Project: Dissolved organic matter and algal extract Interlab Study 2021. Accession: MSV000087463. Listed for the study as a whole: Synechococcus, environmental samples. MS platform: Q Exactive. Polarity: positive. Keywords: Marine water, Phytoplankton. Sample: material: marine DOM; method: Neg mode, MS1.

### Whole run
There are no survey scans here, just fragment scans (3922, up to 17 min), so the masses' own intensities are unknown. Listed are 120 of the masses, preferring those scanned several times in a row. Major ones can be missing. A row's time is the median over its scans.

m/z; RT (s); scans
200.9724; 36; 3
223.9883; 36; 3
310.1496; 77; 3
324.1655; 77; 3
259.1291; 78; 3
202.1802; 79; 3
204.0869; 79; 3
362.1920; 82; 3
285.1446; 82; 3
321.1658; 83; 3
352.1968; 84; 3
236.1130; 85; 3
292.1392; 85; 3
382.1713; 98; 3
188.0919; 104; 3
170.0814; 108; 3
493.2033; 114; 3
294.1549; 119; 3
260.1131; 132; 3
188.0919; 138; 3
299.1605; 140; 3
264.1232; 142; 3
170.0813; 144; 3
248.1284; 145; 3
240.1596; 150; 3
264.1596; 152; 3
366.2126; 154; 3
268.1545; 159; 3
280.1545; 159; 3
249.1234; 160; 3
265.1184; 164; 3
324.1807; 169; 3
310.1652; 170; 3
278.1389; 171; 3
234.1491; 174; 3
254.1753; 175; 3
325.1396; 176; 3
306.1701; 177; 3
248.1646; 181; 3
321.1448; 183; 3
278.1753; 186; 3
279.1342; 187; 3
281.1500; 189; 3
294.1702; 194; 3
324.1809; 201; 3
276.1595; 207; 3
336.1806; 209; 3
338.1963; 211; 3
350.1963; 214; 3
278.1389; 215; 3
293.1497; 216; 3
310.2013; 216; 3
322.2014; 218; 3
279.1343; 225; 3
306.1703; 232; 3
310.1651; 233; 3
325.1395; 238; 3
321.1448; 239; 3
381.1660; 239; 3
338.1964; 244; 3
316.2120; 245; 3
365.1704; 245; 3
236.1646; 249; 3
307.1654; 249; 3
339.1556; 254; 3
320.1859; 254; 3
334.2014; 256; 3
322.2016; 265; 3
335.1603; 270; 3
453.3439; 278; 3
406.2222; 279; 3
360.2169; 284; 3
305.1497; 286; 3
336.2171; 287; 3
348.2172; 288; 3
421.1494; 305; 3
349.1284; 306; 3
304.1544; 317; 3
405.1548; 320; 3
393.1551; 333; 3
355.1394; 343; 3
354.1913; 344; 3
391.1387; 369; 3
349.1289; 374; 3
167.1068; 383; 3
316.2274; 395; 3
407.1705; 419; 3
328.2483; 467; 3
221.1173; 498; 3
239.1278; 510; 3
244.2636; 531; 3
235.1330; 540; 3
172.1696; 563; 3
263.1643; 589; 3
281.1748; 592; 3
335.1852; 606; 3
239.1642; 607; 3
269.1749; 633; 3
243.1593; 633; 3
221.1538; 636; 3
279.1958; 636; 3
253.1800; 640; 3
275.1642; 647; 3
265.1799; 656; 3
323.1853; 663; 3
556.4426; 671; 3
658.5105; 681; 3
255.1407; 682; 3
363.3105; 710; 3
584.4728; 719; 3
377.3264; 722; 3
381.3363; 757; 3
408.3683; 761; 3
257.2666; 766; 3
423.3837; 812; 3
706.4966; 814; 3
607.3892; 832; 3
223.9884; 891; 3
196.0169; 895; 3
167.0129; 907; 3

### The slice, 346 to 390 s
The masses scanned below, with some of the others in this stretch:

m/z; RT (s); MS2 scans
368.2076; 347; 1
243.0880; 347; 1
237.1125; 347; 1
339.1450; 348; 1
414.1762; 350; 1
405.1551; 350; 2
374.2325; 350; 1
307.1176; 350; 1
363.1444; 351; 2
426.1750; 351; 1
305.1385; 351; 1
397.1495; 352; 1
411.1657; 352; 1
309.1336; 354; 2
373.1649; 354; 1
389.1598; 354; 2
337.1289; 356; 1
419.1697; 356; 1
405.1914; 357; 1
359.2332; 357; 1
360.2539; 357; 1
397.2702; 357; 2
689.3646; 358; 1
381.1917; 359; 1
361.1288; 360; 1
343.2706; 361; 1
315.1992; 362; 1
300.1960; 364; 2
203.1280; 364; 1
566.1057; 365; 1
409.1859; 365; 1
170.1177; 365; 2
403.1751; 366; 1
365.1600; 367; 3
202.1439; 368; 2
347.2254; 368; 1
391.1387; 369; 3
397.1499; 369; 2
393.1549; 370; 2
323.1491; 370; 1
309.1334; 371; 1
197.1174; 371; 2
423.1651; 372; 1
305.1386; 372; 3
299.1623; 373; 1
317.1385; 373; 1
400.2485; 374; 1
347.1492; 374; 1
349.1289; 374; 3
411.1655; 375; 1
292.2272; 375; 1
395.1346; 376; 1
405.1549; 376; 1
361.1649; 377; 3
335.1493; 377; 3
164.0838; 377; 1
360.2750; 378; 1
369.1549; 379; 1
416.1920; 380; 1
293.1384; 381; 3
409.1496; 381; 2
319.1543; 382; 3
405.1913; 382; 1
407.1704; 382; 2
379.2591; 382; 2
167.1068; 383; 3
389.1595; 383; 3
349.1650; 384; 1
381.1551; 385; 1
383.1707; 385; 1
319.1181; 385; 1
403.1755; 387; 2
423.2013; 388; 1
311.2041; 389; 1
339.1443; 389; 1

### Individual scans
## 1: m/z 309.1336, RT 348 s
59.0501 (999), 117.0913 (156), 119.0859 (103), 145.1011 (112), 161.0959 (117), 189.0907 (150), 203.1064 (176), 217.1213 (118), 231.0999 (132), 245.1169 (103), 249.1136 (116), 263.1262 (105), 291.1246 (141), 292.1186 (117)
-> C16H21O6+; most likely C16H20O6 as [M+H]+. No structure assigned.
Assigned peaks:
59.0501: C3H7O+
117.0913: C6H13O2+
119.0859: C9H11+
145.1011: C11H13+
161.0959: C11H13O+
189.0907: C12H13O2+
203.1064: C13H15O2+
249.1136: C14H17O4+
291.1246: C16H19O5+

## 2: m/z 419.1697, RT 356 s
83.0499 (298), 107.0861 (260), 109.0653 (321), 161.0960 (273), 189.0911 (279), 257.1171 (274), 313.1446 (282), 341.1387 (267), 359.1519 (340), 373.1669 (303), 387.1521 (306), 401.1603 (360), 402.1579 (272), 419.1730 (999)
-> Ion formula C22H27O8+; adduct and structure open.
Chance of each structure for C22H26O8 [M+H]+:
pseudolaric acid C2, CC(=O)OC12CCC(C(=O)O)=CCC13CCC2C(C)(C=CC=C(C)C(=O)O)OC3=O 0.06
CC(=O)OC1CC(C(=O)O)C2(C)CCC3C(=O)OC(c4ccoc4)CC3(C)C2C1=O 0.05
COC(=O)C1CC(OC=O)C(=O)C2C1(C)CCC1C(=O)OC(c3ccoc3)CC12C 0.05
CC(=O)OC1C2C=C3C(=O)C4(C)CC(C)C(O)(O4)C4C(=O)OC25CC(C)C1(C)OC345 0.04
something else 0.80
Assigned peaks:
83.0499: C5H7O+
107.0861: C8H11+
109.0653: C7H9O+
161.0960: C11H13O+
189.0911: C12H13O2+
257.1171: C16H17O3+
313.1446: C19H21O4+
341.1387: C20H21O5+
373.1669: C21H25O6+
401.1603: C22H25O7+
419.1730: precursor

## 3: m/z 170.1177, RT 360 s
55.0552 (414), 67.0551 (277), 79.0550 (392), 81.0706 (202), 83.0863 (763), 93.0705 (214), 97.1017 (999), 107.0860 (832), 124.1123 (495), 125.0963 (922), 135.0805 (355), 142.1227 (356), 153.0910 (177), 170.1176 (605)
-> Ion formula C9H16NO2+; adduct and structure open. May be an in-source fragment.
Assigned peaks:
55.0552: C4H7+
67.0551: C5H7+
79.0550: C6H7+
81.0706: C6H9+
83.0863: C6H11+
93.0705: C7H9+
97.1017: C7H13+
107.0860: C8H11+
124.1123: C8H14N+
125.0963: C8H13O+
135.0805: C9H11O+
142.1227: C8H16NO+
153.0910: C9H13O2+
170.1176: precursor

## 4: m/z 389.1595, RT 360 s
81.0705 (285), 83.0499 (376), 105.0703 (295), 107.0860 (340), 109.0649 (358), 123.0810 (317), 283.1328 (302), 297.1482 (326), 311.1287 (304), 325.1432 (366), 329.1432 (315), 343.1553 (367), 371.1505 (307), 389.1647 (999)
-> Ion formula C21H25O7+; adduct and structure open.
Assigned peaks:
81.0705: C6H9+
83.0499: C5H7O+
105.0703: C8H9+
107.0860: C8H11+
109.0649: C7H9O+
283.1328: C18H19O3+
311.1287: C19H19O4+
343.1553: C20H23O5+
371.1505: C21H23O6+
389.1647: precursor

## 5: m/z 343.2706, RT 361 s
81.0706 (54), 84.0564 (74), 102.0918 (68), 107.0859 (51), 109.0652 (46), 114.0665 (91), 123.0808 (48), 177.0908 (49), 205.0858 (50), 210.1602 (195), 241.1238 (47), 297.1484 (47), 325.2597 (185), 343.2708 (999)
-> Level 4: C17H34N4O3 | [M+H]+.
Assigned peaks:
81.0706: C6H9+
84.0564: C3H6N3+
102.0918: C5H12NO+
107.0859: C8H11+
109.0652: C7H9O+
114.0665: C4H8N3O+
177.0908: C11H13O2+
210.1602: C11H20N3O+
325.2597: C17H33N4O2+
343.2708: precursor

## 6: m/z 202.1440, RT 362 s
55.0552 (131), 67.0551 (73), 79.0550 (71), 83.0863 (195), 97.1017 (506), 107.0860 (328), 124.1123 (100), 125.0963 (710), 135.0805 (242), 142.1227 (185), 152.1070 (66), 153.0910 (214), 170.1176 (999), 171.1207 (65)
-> C10H20NO3+; most likely C10H19NO3 as [M+H]+. No structure assigned.
Chance of each structure for C10H19NO3 [M+H]+:
methyl 9-amino-9-oxononanoate, COC(=O)CCCCCCCC(N)=O 0.42
10-amino-10-oxodecanoic acid, NC(=O)CCCCCCCCC(=O)O 0.03
8-amino-3,6-dimethyl-8-oxooctanoic acid, CC(CCC(C)CC(=O)O)CC(N)=O 0.03
something else 0.52
Assigned peaks:
55.0552: C4H7+
67.0551: C5H7+
79.0550: C6H7+
83.0863: C6H11+
97.1017: C7H13+
107.0860: C8H11+
124.1123: C8H14N+
125.0963: C8H13O+
135.0805: C9H11O+
142.1227: C8H16NO+
152.1070: C9H14NO+
153.0910: C9H13O2+
170.1176: C9H16NO2+

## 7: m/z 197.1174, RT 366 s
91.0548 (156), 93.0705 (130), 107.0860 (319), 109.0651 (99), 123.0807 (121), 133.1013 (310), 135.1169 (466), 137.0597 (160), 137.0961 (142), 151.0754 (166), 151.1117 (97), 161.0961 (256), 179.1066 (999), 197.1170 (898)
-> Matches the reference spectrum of Loliolide. Formula C11H16O3, ion [M+H]+, structure CC1(C)CC(O)CC2(C)OC(=O)C=C12.
Assigned peaks:
91.0548: C7H7+
93.0705: C7H9+
107.0860: C8H11+
109.0651: C7H9O+
135.1169: C10H15+
137.0597: C8H9O2+
137.0961: C9H13O+
151.0754: C9H11O2+
151.1117: C10H15O+
161.0961: C11H13O+
179.1066: C11H15O2+
197.1170: precursor

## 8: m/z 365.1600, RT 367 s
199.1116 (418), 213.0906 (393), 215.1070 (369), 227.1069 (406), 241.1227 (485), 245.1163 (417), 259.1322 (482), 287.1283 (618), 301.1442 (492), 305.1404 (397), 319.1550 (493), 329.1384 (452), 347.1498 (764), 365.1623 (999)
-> C19H25O7+; most likely C19H24O7 as [M+H]+. No structure assigned.
Assigned peaks:
199.1116: C14H15O+
215.1070: C14H15O2+
227.1069: C15H15O2+
241.1227: C16H17O2+
287.1283: C17H19O4+
301.1442: C18H21O4+
305.1404: C17H21O5+
319.1550: C18H23O5+
329.1384: C19H21O5+
347.1498: C19H23O6+
365.1623: precursor

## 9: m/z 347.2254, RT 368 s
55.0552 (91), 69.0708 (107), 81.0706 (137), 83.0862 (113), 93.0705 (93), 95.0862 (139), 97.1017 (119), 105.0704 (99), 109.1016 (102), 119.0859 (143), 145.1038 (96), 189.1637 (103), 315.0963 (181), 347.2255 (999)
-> Fragments with one fitting formula: 119.0859 C9H11+, 109.1016 C8H13+, 105.0704 C8H9+, 97.1017 C7H13+, 95.0862 C7H11+, 93.0705 C7H9+, 83.0862 C6H11+, 81.0706 C6H9+.

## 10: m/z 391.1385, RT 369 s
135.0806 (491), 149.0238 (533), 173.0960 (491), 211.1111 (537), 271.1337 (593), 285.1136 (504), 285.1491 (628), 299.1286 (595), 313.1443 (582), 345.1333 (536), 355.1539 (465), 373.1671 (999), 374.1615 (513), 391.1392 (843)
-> Best ion formula, uncertain: C20H23O8+.
Assigned peaks:
135.0806: C9H11O+
149.0238: C8H5O3+
173.0960: C12H13O+
271.1337: C17H19O3+
285.1136: C17H17O4+
285.1491: C18H21O3+
299.1286: C18H19O4+
313.1443: C19H21O4+
345.1333: C19H21O6+
391.1392: precursor

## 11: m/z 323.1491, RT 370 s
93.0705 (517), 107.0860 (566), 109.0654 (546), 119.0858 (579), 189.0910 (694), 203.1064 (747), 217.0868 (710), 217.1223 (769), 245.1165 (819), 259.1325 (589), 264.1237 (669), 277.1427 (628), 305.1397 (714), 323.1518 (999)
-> C17H23O6+; most likely C17H22O6 as [M+H]+. No structure assigned.
Assigned peaks:
93.0705: C7H9+
107.0860: C8H11+
109.0654: C7H9O+
119.0858: C9H11+
189.0910: C12H13O2+
203.1064: C13H15O2+
217.0868: C13H13O3+
217.1223: C14H17O2+
305.1397: C17H21O5+
323.1518: precursor

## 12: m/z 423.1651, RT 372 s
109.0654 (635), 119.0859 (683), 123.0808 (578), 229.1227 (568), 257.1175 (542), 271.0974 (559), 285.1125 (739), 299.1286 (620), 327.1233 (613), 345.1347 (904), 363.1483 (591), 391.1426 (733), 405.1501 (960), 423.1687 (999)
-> C21H27O9+; most likely C21H26O9 as [M+H]+. No structure assigned.
Chance of each structure for C21H26O9 [M+H]+:
COC1C(=O)OC2OC34C(=O)OC5CC(C(C)(C)C)C21C53CC1OC(=O)C(C)C14O 0.16
COC(C)=C1CC2(OC1=O)C1OC1C1(O)C3C(=O)OC(C(OC)C21C)C31OC1(C)C (in silico) 0.05
something else 0.79
Assigned peaks:
109.0654: C7H9O+
119.0859: C9H11+
229.1227: C15H17O2+
257.1175: C16H17O3+
271.0974: C16H15O4+
285.1125: C17H17O4+
299.1286: C18H19O4+
327.1233: C19H19O5+
345.1347: C19H21O6+
423.1687: precursor

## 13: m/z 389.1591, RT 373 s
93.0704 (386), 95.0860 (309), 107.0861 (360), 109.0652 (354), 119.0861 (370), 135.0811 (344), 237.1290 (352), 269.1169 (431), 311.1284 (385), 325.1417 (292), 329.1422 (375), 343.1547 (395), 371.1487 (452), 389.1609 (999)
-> Best ion formula, uncertain: C21H25O7+.
Assigned peaks:
93.0704: C7H9+
95.0860: C7H11+
107.0861: C8H11+
109.0652: C7H9O+
119.0861: C9H11+
135.0811: C9H11O+
237.1290: C17H17O+
311.1284: C19H19O4+
343.1547: C20H23O5+
389.1609: precursor

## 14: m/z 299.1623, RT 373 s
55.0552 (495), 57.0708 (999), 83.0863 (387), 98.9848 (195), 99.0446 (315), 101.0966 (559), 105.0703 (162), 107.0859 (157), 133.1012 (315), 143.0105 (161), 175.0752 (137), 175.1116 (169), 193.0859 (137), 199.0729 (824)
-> Fragments with one fitting formula: 107.0859 C8H11+, 105.0703 C8H9+, 101.0966 C6H13O+, 99.0446 C5H7O2+, 83.0863 C6H11+.

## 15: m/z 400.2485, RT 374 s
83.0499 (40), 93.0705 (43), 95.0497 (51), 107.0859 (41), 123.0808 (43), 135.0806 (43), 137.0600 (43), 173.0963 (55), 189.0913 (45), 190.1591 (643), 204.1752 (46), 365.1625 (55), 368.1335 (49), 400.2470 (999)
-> Candidate ion formulas, none certain: C24H34NO4+, score 0.82. If right, neutral C24H33NO4, [M+H]+. Assuming C24H34NO4+: fragment formulas: 204.1752 C14H22N+, 190.1591 C13H20N+, 189.0913 C12H13O2+, 173.0963 C12H13O+, 137.0600 C8H9O2+, 135.0806 C9H11O+, 107.0859 C8H11+, 95.0497 C6H7O+, 93.0705 C7H9+, 83.0499 C5H7O+.

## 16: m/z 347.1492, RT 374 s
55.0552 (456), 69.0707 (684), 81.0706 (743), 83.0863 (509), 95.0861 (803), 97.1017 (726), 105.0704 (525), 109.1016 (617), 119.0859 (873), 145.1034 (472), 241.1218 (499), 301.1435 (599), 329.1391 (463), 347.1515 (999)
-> Ion formula C19H23O6+; adduct and structure open.
Assigned peaks:
55.0552: C4H7+
69.0707: C5H9+
81.0706: C6H9+
83.0863: C6H11+
95.0861: C7H11+
97.1017: C7H13+
105.0704: C8H9+
109.1016: C8H13+
119.0859: C9H11+
301.1435: C18H21O4+
329.1391: C19H21O5+
347.1515: precursor

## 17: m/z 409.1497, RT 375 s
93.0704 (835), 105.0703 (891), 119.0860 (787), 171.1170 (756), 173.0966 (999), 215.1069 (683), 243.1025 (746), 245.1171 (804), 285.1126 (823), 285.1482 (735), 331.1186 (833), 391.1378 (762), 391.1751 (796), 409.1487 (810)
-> C20H25O9+; most likely C20H24O9 as [M+H]+. No structure assigned.
Assigned peaks:
93.0704: C7H9+
105.0703: C8H9+
119.0860: C9H11+
171.1170: C13H15+
173.0966: C12H13O+
215.1069: C14H15O2+
243.1025: C15H15O3+
245.1171: C15H17O3+
285.1126: C17H17O4+
331.1186: C18H19O6+
409.1487: precursor

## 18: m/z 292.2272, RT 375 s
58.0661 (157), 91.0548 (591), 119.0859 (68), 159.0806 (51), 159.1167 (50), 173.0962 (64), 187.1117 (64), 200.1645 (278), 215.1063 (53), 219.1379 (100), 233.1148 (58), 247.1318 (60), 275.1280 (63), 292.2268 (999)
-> C18H30NO2+; most likely C18H30NO2 as [M]+. No structure assigned.
Chance of each structure for C18H30NO2 [M]+:
C[N+](C)(CCCCCCCCC(=O)O)Cc1ccccc1 (in silico) 0.17
something else 0.83
Assigned peaks:
58.0661: C3H8N+
91.0548: C7H7+
119.0859: C9H11+
159.0806: C11H11O+
159.1167: C12H15+
200.1645: C11H22NO2+
219.1379: C14H19O2+
292.2268: precursor

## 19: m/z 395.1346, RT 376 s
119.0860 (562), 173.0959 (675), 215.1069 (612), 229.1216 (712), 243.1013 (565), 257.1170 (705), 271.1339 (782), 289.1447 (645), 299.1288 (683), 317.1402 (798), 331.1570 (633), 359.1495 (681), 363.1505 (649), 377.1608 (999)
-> Reads as metal adduct ion.

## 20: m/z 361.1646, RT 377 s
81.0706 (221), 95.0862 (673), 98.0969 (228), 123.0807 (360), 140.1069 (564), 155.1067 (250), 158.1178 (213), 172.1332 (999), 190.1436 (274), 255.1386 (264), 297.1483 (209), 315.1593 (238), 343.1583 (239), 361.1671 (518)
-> C20H25O6+; most likely C20H24O6 as [M+H]+. No structure assigned.
Assigned peaks:
81.0706: C6H9+
95.0862: C7H11+
155.1067: C9H15O2+
255.1386: C17H19O2+
315.1593: C19H23O4+
361.1671: precursor

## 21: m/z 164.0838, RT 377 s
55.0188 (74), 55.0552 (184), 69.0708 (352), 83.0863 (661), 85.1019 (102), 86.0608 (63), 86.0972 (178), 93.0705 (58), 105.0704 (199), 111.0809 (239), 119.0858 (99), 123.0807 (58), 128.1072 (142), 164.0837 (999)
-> Neutral losses: HCl to 128.1072. Fragments with one fitting formula: 128.1072 C7H14NO+, 119.0858 C9H11+, 111.0809 C7H11O+, 105.0704 C8H9+, 93.0705 C7H9+, 86.0972 C5H12N+, 86.0608 C4H8NO+, 85.1019 C6H13+, 83.0863 C6H11+. Often a marker: 86.0972 (leucine or isoleucine immonium); isomers are possible.

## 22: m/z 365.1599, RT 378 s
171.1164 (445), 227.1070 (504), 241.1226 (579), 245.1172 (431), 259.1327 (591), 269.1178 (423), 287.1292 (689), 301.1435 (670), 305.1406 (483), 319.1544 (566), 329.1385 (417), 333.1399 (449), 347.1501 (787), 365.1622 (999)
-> C19H25O7+; most likely C19H24O7 as [M+H]+. No structure assigned.
Assigned peaks:
171.1164: C13H15+
227.1070: C15H15O2+
241.1226: C16H17O2+
245.1172: C15H17O3+
269.1178: C17H17O3+
287.1292: C17H19O4+
301.1435: C18H21O4+
319.1544: C18H23O5+
329.1385: C19H21O5+
347.1501: C19H23O6+
365.1622: precursor

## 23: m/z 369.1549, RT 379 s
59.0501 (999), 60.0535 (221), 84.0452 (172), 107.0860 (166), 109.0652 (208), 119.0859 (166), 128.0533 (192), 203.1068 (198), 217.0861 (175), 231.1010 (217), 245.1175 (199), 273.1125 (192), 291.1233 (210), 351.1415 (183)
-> C18H25O8+; most likely C18H24O8 as [M+H]+. No structure assigned.
Assigned peaks:
59.0501: C3H7O+
107.0860: C8H11+
109.0652: C7H9O+
119.0859: C9H11+
203.1068: C13H15O2+
217.0861: C13H13O3+
245.1175: C15H17O3+
273.1125: C16H17O4+
291.1233: C16H19O5+

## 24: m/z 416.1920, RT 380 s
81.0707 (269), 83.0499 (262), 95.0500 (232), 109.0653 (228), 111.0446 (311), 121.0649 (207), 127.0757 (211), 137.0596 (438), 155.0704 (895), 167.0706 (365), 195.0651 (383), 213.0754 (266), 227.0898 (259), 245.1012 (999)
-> C19H30NO9+; most likely C19H26O9 as [M+NH4]+. No structure assigned.
Assigned peaks:
81.0707: C6H9+
83.0499: C5H7O+
95.0500: C6H7O+
109.0653: C7H9O+
111.0446: C6H7O2+
121.0649: C8H9O+
127.0757: C7H11O2+
137.0596: C8H9O2+
155.0704: C8H11O3+
167.0706: C9H11O3+
195.0651: C10H11O4+

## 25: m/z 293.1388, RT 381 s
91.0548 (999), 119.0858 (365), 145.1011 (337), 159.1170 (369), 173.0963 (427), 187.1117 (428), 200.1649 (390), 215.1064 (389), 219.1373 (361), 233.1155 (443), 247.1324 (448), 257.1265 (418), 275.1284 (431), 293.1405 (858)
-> Ion formula C16H21O5+; adduct and structure open.
Assigned peaks:
91.0548: C7H7+
119.0858: C9H11+
145.1011: C11H13+
159.1170: C12H15+
173.0963: C12H13O+
187.1117: C13H15O+
215.1064: C14H15O2+
275.1284: C16H19O4+
293.1405: precursor

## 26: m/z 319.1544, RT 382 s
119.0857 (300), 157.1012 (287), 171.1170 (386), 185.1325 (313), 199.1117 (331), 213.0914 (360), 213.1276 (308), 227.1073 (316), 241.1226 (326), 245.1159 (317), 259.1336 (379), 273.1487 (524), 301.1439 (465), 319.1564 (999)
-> Ion formula C18H23O5+; adduct and structure open.
Assigned peaks:
119.0857: C9H11+
157.1012: C12H13+
171.1170: C13H15+
185.1325: C14H17+
199.1117: C14H15O+
213.0914: C14H13O2+
213.1276: C15H17O+
227.1073: C15H15O2+
241.1226: C16H17O2+
259.1336: C16H19O3+
273.1487: C17H21O3+
301.1439: C18H21O4+
319.1564: precursor

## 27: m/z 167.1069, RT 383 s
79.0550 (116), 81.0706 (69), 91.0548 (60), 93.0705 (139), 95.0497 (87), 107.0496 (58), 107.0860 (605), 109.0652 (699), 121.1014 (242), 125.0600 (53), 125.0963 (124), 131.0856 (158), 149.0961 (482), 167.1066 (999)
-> Ion formula C10H15O2+; adduct and structure open.
Assigned peaks:
79.0550: C6H7+
81.0706: C6H9+
91.0548: C7H7+
93.0705: C7H9+
95.0497: C6H7O+
107.0496: C7H7O+
107.0860: C8H11+
109.0652: C7H9O+
125.0600: C7H9O2+
125.0963: C8H13O+
131.0856: C10H11+
149.0961: C10H13O+
167.1066: precursor

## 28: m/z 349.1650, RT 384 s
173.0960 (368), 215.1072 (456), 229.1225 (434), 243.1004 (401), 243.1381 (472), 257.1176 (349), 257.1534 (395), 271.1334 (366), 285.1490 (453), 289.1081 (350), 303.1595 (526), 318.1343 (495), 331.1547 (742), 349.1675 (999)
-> C19H25O6+; most likely C19H24O6 as [M+H]+. No structure assigned.
Assigned peaks:
173.0960: C12H13O+
215.1072: C14H15O2+
229.1225: C15H17O2+
243.1381: C16H19O2+
257.1176: C16H17O3+
271.1334: C17H19O3+
285.1490: C18H21O3+
289.1081: C16H17O5+
303.1595: C18H23O4+
331.1547: C19H23O5+
349.1675: precursor

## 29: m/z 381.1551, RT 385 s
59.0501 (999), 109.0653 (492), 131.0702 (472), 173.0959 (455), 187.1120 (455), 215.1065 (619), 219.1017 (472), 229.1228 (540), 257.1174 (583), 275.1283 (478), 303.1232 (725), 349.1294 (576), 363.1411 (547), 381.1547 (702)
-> C19H25O8+; most likely C19H24O8 as [M+H]+. No structure assigned.
Assigned peaks:
59.0501: C3H7O+
109.0653: C7H9O+
131.0702: C6H11O3+
173.0959: C12H13O+
187.1120: C13H15O+
215.1065: C14H15O2+
219.1017: C13H15O3+
229.1228: C15H17O2+
257.1174: C16H17O3+
275.1283: C16H19O4+
303.1232: C17H19O5+
349.1294: C18H21O7+
381.1547: precursor

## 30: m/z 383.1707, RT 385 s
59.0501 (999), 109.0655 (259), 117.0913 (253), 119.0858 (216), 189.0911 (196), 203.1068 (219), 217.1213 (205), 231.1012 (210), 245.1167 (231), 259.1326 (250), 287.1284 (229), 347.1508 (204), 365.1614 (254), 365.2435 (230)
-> C19H27O8+; most likely C19H26O8 as [M+H]+. No structure assigned.
Assigned peaks:
59.0501: C3H7O+
109.0655: C7H9O+
117.0913: C6H13O2+
119.0858: C9H11+
189.0911: C12H13O2+
203.1068: C13H15O2+
287.1284: C17H19O4+
347.1508: C19H23O6+
365.1614: C19H25O7+

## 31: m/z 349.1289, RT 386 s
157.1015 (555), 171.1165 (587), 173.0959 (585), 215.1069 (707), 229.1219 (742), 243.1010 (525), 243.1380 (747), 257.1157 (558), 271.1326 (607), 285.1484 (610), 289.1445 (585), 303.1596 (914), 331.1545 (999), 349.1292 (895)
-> Best ion formula, uncertain: C18H21O7+.
Assigned peaks:
157.1015: C12H13+
171.1165: C13H15+
173.0959: C12H13O+
215.1069: C14H15O2+
243.1380: C16H19O2+
349.1292: precursor

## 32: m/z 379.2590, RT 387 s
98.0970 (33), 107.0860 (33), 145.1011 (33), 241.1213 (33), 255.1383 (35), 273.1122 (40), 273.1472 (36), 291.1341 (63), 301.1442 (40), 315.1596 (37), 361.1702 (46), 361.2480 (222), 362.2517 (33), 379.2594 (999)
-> Best ion formula, uncertain: C21H35N2O4+.

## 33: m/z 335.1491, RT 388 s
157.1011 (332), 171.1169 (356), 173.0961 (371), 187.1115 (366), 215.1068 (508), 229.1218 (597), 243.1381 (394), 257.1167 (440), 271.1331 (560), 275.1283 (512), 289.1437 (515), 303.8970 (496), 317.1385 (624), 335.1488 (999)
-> Ion formula C18H23O6+; adduct and structure open.
Assigned peaks:
157.1011: C12H13+
171.1169: C13H15+
173.0961: C12H13O+
187.1115: C13H15O+
215.1068: C14H15O2+
243.1381: C16H19O2+
271.1331: C17H19O3+
275.1283: C16H19O4+
289.1437: C17H21O4+
317.1385: C18H21O5+
335.1488: precursor

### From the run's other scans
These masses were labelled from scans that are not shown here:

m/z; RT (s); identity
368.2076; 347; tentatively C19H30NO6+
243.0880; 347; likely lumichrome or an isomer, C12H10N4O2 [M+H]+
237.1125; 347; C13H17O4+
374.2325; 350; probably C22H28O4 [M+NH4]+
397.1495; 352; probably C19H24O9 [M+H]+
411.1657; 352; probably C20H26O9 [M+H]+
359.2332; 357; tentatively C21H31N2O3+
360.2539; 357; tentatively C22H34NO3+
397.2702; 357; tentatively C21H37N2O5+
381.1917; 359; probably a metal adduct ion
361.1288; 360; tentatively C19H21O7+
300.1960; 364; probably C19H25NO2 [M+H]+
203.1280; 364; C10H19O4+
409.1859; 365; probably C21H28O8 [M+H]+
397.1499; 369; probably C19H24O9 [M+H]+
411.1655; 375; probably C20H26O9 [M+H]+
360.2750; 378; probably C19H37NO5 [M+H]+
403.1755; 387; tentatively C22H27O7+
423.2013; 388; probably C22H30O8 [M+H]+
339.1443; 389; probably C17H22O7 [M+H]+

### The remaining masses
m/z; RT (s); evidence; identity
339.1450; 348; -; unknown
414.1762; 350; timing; probably [M+NH4]+ of the molecule that gives 397.1495 (C19H24O9)
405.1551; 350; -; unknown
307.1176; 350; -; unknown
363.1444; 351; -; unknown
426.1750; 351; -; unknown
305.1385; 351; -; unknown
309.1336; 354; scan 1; probably C16H20O6 [M+H]+
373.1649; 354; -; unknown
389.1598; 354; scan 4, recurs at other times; C21H25O7+ (perhaps background, or a peak's tail)
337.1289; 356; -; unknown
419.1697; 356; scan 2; C22H27O8+
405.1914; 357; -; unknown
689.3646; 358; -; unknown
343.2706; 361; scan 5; probably C17H34N4O3 [M+H]+
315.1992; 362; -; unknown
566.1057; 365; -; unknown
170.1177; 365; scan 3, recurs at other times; C9H16NO2+ (perhaps background, or a peak's tail)
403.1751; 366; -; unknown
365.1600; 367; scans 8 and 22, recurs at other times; probably C19H24O7 [M+H]+ (perhaps background, or a peak's tail)
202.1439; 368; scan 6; probably C10H19NO3 [M+H]+
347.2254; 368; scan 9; unknown
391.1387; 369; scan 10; tentatively C20H23O8+
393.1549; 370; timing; probably [M+H-H2O]+ of the molecule that gives 411.1655 (C20H26O9)
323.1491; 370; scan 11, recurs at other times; probably C17H22O6 [M+H]+ (perhaps background, or a peak's tail)
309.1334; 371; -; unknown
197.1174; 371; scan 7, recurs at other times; putatively Loliolide, C11H16O3 [M+H]+ (perhaps background, or a peak's tail)
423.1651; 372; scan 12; probably C21H26O9 [M+H]+
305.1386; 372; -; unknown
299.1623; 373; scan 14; unknown
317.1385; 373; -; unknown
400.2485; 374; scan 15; unknown
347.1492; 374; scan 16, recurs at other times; C19H23O6+ (perhaps background, or a peak's tail)
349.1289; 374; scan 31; tentatively C18H21O7+
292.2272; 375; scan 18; probably C18H30NO2 [M]+
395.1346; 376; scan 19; probably a metal adduct ion
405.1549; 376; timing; probably [M+H-H2O]+ of the molecule that gives 423.1651 (C21H26O9)
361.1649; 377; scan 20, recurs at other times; probably C20H24O6 [M+H]+ (perhaps background, or a peak's tail)
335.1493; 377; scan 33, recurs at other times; C18H23O6+ (perhaps background, or a peak's tail)
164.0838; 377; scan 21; unknown
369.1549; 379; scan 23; probably C18H24O8 [M+H]+
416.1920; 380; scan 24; probably C19H26O9 [M+NH4]+
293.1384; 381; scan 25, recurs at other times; C16H21O5+ (perhaps background, or a peak's tail)
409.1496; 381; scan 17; probably C20H24O9 [M+H]+
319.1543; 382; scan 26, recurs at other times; C18H23O5+ (perhaps background, or a peak's tail)
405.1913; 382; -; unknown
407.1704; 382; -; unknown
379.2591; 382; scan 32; tentatively C21H35N2O4+
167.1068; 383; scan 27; C10H15O2+
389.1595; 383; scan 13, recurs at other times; tentatively C21H25O7+ (perhaps background, or a peak's tail)
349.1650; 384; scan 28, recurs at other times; probably C19H24O6 [M+H]+ (perhaps background, or a peak's tail)
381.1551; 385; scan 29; probably C19H24O8 [M+H]+
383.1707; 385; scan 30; probably C19H26O8 [M+H]+
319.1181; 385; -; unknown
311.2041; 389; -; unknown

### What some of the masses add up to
- At 352 s, 2 masses probably come from one molecule, C19H24O9: 397.1495 [M+H]+ and 414.1762 [M+NH4]+.
- At 372 s, 2 masses probably come from one molecule, C21H26O9: 423.1651 [M+H]+ and 405.1549 [M+H-H2O]+.
- At 375 s, 2 masses probably come from one molecule, C20H26O9: 411.1655 [M+H]+ and 393.1549 [M+H-H2O]+.